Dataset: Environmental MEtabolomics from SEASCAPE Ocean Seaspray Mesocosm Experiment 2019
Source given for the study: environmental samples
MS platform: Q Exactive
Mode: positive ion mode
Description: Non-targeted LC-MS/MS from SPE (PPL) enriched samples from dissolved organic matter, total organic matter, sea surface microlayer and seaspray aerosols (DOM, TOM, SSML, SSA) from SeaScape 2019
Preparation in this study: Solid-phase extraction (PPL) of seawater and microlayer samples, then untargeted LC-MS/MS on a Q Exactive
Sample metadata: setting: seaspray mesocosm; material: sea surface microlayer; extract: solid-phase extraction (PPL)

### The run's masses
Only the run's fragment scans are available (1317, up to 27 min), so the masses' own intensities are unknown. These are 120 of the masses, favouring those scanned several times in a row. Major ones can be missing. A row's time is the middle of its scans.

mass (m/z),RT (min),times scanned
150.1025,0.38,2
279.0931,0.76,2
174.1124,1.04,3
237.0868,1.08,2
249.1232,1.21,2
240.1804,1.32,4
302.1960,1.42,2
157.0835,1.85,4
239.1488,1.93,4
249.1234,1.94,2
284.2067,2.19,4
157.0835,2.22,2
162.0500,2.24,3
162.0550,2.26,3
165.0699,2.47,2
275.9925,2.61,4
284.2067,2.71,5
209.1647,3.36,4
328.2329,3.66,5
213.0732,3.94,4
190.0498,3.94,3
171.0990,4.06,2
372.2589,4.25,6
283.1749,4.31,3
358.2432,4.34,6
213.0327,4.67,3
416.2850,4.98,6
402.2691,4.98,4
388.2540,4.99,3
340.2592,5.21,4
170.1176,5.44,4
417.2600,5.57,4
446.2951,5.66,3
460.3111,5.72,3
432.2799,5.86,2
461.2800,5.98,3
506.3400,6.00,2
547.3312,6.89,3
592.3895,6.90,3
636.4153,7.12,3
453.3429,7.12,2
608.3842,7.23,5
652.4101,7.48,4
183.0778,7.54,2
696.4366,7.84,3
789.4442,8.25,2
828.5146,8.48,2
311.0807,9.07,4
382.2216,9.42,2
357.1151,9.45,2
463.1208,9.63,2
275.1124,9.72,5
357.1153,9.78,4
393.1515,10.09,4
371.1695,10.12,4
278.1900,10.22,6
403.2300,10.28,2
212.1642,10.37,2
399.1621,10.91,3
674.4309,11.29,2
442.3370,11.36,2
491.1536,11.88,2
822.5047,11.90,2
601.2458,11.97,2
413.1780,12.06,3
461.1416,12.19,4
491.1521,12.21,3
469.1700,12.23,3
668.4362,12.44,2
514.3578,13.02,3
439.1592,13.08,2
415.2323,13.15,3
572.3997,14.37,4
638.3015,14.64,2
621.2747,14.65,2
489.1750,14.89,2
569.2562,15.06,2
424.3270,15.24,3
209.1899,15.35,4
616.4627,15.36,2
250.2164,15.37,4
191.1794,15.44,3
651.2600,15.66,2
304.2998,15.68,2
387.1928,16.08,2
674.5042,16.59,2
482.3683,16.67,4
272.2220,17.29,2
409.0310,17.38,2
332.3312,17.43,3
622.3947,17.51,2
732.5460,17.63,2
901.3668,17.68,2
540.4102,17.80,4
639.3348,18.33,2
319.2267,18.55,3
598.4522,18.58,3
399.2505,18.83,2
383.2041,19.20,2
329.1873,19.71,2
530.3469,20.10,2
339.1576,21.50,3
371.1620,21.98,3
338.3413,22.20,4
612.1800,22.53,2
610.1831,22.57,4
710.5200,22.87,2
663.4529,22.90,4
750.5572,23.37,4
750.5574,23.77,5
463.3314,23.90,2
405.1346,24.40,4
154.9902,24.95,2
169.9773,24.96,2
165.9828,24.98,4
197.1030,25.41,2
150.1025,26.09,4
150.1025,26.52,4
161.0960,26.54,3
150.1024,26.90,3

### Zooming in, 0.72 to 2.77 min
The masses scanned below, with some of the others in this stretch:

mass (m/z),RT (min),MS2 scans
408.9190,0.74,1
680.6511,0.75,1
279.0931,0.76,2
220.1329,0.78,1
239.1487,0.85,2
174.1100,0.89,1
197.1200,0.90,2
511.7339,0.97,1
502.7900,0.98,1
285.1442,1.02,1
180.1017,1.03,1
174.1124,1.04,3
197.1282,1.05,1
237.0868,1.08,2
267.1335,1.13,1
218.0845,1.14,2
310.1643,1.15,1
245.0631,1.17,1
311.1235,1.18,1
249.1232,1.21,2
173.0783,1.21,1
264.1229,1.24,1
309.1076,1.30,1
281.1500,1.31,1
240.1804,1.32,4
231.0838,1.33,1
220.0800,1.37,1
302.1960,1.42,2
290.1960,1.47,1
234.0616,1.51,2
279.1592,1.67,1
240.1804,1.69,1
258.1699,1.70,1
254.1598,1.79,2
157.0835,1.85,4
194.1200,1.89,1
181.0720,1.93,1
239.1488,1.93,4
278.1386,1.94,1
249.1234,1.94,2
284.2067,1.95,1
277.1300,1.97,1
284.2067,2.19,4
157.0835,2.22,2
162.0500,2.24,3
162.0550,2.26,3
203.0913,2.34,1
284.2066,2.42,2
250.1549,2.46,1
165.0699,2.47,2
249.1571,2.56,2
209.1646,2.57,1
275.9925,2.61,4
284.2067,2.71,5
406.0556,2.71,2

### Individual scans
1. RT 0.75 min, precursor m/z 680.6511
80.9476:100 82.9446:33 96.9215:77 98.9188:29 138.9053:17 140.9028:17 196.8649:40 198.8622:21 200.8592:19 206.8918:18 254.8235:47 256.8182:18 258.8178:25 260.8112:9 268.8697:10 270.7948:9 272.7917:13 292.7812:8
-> Likely inorganic or metal-containing ion. Estimated probability 0.65.

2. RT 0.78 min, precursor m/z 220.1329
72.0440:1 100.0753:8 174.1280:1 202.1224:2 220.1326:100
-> C13H18NO2+; most likely C13H17NO2 as [M+H]+. No structure assigned. Estimated probability 0.96.
Possible structures for C13H17NO2 [M+H]+ (probability): 0.40 3-morpholin-4-yl-1-phenylpropan-1-one, O=C(CCN1CCOCC1)c1ccccc1 | 0.60 other

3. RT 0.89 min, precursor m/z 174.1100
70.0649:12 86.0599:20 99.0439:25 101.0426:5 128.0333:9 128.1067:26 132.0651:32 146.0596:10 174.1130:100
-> Unknown.

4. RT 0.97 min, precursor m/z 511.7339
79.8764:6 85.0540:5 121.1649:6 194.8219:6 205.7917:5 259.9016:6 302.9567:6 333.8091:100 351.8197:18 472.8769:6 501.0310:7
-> Likely inorganic or metal-containing ion. Estimated probability 0.65.

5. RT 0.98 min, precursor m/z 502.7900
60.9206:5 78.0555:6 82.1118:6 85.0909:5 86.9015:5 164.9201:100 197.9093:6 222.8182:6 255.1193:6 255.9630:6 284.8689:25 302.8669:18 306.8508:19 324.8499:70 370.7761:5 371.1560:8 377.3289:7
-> Likely inorganic or metal-containing ion. Estimated probability 0.80.

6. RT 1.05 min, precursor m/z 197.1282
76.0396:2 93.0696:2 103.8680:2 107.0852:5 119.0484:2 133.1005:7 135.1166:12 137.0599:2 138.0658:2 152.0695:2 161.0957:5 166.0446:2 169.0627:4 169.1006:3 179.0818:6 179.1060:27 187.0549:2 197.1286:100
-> Ion formula probably C10H17N2O2+. Another ion of the same compound would help confirm this.

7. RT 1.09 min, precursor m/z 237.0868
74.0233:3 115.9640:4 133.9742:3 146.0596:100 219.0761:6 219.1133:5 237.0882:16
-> Composition C11H13N2O4+; not identified further. Estimated probability 0.99.
Possible structures for C11H12N2O4 [M+H]+ (probability): 0.34 3-(3-hydroxy-2-oxo-2,3-dihydro-1H-indol-3-yl)-alanine, NC(CC1(O)C(=O)Nc2ccccc21)C(=O)O | 0.06 O=C(O)C(Cc1c[nH]c2ccc(O)cc12)NO | 0.04 Formylkynurenine, NC(CC(=O)c1ccccc1NC=O)C(=O)O | 0.56 other

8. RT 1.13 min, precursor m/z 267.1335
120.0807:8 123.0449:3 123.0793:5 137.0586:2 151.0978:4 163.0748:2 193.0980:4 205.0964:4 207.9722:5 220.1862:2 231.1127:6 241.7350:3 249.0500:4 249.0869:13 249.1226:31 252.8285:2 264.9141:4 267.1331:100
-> Assigned product ions: 249.1226 C13H17N2O3+, 231.1127 C13H15N2O2+, 120.0807 C8H10N+. C13H19N2O4+; most likely C13H18N2O4 as [M+H]+. No structure assigned. Estimated probability 0.81.
Possible structures for C13H18N2O4 [M+H]+ (probability): 0.14 O=C1COCCN1c1ccc(NCC(O)CO)cc1 | 0.86 other

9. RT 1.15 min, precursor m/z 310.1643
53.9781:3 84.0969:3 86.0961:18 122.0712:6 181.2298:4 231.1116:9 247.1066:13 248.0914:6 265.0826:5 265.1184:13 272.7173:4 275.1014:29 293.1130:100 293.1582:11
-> Fragments with one fitting formula: 122.0712 C6H8N3+, 86.0961 C5H12N+. Commonly read as 86.0961 (leucine or isoleucine immonium), though other structures fit.

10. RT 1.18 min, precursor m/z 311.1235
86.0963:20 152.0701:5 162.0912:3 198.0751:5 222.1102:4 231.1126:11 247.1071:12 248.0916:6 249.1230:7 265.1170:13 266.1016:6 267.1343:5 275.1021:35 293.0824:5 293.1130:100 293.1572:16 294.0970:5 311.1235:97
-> C14H19N2O6+; most likely C14H18N2O6 as [M+H]+. No structure assigned. Estimated probability 0.88.
Possible structures for C14H18N2O6 [M+H]+ (probability): 0.14 O=C(O)CCCNC1=CC(=O)C(NCCCC(=O)O)=CC1=O | 0.06 O=C(O)CCCCNC=CC1=CC(C(=O)O)=NC(C(=O)O)C1 (in silico) | 0.80 other

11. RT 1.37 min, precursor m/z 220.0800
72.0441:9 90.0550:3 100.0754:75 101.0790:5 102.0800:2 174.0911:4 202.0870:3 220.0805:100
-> Fragments with one fitting formula: 100.0754 C5H10NO+, 72.0441 C3H6NO+.

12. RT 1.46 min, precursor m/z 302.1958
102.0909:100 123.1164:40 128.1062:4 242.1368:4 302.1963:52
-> [M+H]+ of C15H27NO5; best candidate, uncertain: CC1(C)CC(OC(=O)CCC(=O)O)CC(C)(C)N1CCO. Estimated probability 0.64.
Possible structures for C15H27NO5 [M+H]+ (probability): 0.64 CC1(C)CC(OC(=O)CCC(=O)O)CC(C)(C)N1CCO | 0.05 CC1(C)CC(O)CC(C)(C)N1CCOC(=O)CCC(=O)O | 0.04 CCON1C(C)(C)CC(OC(=O)CCC(=O)O)CC1(C)C | 0.03 CC(O)N1C(C)(C)CC(OC(=O)CCC(=O)O)CC1(C)C | 0.24 other

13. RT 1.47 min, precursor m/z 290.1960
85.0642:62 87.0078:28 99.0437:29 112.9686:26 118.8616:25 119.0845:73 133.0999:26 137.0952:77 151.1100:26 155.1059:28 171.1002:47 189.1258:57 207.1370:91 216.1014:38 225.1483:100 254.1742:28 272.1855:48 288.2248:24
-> Composition C14H28NO5+; not identified further. Estimated probability 0.99.

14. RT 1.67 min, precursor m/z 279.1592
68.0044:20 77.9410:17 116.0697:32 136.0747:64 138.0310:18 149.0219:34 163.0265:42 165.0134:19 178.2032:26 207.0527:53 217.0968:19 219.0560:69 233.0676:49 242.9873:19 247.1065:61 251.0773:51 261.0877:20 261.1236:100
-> Composition C16H23O4+; not identified further. A better scan would help confirm this.

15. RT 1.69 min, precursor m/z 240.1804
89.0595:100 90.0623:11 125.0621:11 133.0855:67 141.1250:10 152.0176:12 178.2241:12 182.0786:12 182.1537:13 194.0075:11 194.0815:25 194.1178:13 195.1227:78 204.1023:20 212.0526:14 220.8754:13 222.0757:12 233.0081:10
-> Composition C10H26NO5+; not identified further. A better scan would help confirm this.

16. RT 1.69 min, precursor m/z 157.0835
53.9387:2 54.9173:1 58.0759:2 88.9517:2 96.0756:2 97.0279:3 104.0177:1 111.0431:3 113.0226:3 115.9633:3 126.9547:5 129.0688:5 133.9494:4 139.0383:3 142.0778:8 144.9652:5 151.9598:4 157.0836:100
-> Fragments with one fitting formula: 97.0279 C5H5O2+.

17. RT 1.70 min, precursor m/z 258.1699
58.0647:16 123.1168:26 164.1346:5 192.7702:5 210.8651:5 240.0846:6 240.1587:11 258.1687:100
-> C13H24NO4+; most likely C13H23NO4 as [M+H]+. No structure assigned. Estimated probability 0.89.
Possible structures for C13H23NO4 [M+H]+ (probability): 0.48 4-oxo-4-(2,2,6,6-tetramethylpiperidin-4-yl)oxybutanoic acid, CC1(C)CC(OC(=O)CCC(=O)O)CC(C)(C)N1 | 0.05 CC1(C)CC(OC(=O)CCC=O)CC(C)(C)N1O | 0.05 COC(=O)CC(=O)OC1CC(C)(C)NC(C)(C)C1 | 0.03 CN1C(C)(C)CCC(OC(=O)CC(=O)O)C1(C)C | 0.39 other

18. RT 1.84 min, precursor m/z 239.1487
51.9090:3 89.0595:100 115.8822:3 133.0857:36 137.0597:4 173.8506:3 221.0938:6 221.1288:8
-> Likely pentaethylene glycol, OCCOCCOCCOCCOCCO (C10H22O6, [M+H]+). A better scan would help confirm this. Estimated probability 0.71.
Possible structures for C10H22O6 [M+H]+ (probability): 0.71 pentaethylene glycol, OCCOCCOCCOCCOCCO | 0.29 other

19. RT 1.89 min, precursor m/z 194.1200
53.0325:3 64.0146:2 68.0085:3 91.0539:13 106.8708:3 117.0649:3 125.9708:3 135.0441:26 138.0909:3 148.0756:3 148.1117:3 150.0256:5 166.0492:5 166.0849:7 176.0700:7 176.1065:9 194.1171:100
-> No annotation.

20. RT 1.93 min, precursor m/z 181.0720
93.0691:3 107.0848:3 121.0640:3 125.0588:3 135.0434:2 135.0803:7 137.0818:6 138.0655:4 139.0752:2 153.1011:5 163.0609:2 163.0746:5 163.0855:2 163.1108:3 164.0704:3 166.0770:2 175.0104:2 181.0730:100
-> Composition C7H9N4O2+; not identified further.

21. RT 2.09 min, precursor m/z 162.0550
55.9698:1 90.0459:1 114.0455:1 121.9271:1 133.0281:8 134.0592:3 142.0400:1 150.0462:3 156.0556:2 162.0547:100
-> Composition C9H8NO2+; not identified further. Estimated probability 0.98.
Possible structures (probability): 0.07 2-(methylcarbamoyl)benzoic acid, CNC(=O)c1ccccc1C(=O)O as [M+H-H2O]+ | 0.05 N-Methylphthalimide, CN1C(=O)c2ccccc2C1=O as [M+H]+ | 0.04 Hippuric acid, O=C(O)CNC(=O)c1ccccc1 as [M+H-H2O]+ | 0.84 other

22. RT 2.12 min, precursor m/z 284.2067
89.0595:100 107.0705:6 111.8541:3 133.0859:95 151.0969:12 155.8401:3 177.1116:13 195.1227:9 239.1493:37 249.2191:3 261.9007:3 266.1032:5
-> [M+NH4]+ of C12H26O6; best candidate, uncertain: 3,6,9,12,15-Pentaoxaheptadecan-1-ol, CCOCCOCCOCCOCCOCCO. Estimated probability 0.53. Class: Organooxygen compounds.
Possible structures for C12H26O6 [M+NH4]+ (probability): 0.53 3,6,9,12,15-Pentaoxaheptadecan-1-ol, CCOCCOCCOCCOCCOCCO | 0.47 other

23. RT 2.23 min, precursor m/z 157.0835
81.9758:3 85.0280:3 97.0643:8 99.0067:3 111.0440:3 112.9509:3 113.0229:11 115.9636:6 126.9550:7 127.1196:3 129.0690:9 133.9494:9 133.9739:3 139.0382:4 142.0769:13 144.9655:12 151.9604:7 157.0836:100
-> Fragments with one fitting formula: 113.0229 C5H5O3+, 111.0440 C6H7O2+, 97.0643 C6H9O+, 85.0280 C4H5O2+.

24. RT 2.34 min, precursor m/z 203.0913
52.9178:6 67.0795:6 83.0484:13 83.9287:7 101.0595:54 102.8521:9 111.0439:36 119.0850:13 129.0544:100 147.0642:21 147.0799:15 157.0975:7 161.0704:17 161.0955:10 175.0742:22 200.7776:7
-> Formula candidates: C9H15O5+, score 0.41. Fragments with one fitting formula: 129.0544 C6H9O3+, 111.0439 C6H7O2+, 101.0595 C5H9O2+.

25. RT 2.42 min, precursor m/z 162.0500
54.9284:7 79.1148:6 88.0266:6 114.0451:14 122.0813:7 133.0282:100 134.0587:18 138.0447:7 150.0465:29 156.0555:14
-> No confident match or formula.

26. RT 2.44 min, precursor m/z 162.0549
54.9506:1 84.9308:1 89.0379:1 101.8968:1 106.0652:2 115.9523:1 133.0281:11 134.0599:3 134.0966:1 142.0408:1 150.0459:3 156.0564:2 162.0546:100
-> Composition C9H8NO2+; not identified further. Estimated probability 0.98.
Possible structures (probability): 0.07 2-(methylcarbamoyl)benzoic acid, CNC(=O)c1ccccc1C(=O)O as [M+H-H2O]+ | 0.05 N-Methylphthalimide, CN1C(=O)c2ccccc2C1=O as [M+H]+ | 0.04 Hippuric acid, O=C(O)CNC(=O)c1ccccc1 as [M+H-H2O]+ | 0.84 other

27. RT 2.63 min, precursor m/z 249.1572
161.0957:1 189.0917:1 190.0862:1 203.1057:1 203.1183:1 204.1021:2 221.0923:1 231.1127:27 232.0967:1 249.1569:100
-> Composition C12H22N2NaO2+; not identified further. Another ion of the same compound would help confirm this.

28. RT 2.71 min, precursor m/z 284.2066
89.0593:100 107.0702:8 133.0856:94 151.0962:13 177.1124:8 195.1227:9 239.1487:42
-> [M+NH4]+ of C12H26O6; best candidate, uncertain: 3,6,9,12,15-Pentaoxaheptadecan-1-ol, CCOCCOCCOCCOCCOCCO. Estimated probability 0.54. Class: Organooxygen compounds.
Possible structures for C12H26O6 [M+NH4]+ (probability): 0.54 3,6,9,12,15-Pentaoxaheptadecan-1-ol, CCOCCOCCOCCOCCOCCO | 0.46 other

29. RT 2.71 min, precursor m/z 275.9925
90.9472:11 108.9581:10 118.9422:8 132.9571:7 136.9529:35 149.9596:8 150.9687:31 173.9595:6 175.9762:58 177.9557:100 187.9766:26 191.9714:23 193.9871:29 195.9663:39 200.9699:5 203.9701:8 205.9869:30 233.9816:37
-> Likely inorganic or metal-containing ion. Estimated probability 0.80.

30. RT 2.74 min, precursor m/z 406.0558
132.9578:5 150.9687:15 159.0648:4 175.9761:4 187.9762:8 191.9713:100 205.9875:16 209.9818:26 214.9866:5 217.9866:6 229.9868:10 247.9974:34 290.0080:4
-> Likely inorganic or metal-containing ion. Estimated probability 0.80.

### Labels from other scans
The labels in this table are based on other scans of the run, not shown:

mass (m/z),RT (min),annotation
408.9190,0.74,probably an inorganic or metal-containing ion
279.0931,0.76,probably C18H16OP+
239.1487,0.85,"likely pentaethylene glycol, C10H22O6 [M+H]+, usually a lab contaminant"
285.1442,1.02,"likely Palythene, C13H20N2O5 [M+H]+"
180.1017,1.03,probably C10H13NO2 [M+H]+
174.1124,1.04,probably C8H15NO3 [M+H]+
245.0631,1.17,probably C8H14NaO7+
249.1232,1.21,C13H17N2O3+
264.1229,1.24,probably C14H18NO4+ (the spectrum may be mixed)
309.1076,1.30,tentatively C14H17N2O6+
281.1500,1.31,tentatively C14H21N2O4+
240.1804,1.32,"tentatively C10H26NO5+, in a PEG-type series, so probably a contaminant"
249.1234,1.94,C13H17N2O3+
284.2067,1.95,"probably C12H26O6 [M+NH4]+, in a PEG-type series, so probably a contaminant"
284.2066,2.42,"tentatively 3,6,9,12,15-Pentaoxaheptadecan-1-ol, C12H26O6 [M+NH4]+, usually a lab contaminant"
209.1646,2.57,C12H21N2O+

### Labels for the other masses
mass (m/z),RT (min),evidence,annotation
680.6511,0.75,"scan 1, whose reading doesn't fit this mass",no label
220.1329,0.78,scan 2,probably C13H17NO2 [M+H]+
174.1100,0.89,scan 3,no label
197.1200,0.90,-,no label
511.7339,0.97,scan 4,probably an inorganic or metal-containing ion
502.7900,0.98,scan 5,probably an inorganic or metal-containing ion
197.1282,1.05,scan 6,tentatively C10H17N2O2+
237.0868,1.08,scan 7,C11H13N2O4+
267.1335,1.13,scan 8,probably C13H18N2O4 [M+H]+
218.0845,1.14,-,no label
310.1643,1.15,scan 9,no label
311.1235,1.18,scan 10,probably C14H18N2O6 [M+H]+
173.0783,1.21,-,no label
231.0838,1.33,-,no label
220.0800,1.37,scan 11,no label
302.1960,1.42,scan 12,"tentatively CC1(C)CC(OC(=O)CCC(=O)O)CC(C)(C)N1CCO, C15H27NO5 [M+H]+, usually a lab contaminant"
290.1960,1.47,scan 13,C14H28NO5+
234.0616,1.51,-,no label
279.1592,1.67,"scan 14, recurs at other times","probably C16H23O4+ (perhaps background, or a peak's tail)"
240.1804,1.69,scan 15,"probably C10H26NO5+, in a PEG-type series, so probably a contaminant"
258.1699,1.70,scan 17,probably C13H23NO4 [M+H]+
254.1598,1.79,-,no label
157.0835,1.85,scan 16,no label
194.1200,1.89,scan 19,no label
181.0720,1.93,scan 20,probably C7H9N4O2+
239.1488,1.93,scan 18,"likely pentaethylene glycol, C10H22O6 [M+H]+, usually a lab contaminant"
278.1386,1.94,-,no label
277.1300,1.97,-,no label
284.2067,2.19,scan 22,"tentatively 3,6,9,12,15-Pentaoxaheptadecan-1-ol, C12H26O6 [M+NH4]+, usually a lab contaminant"
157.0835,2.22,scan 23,no label
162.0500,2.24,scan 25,no label
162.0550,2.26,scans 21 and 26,C9H8NO2+
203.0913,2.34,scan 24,no label
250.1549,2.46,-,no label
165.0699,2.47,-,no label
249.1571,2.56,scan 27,probably C12H22N2NaO2+
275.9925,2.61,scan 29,probably an inorganic or metal-containing ion
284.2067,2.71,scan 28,"tentatively 3,6,9,12,15-Pentaoxaheptadecan-1-ol, C12H26O6 [M+NH4]+, usually a lab contaminant"
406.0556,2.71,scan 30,probably an inorganic or metal-containing ion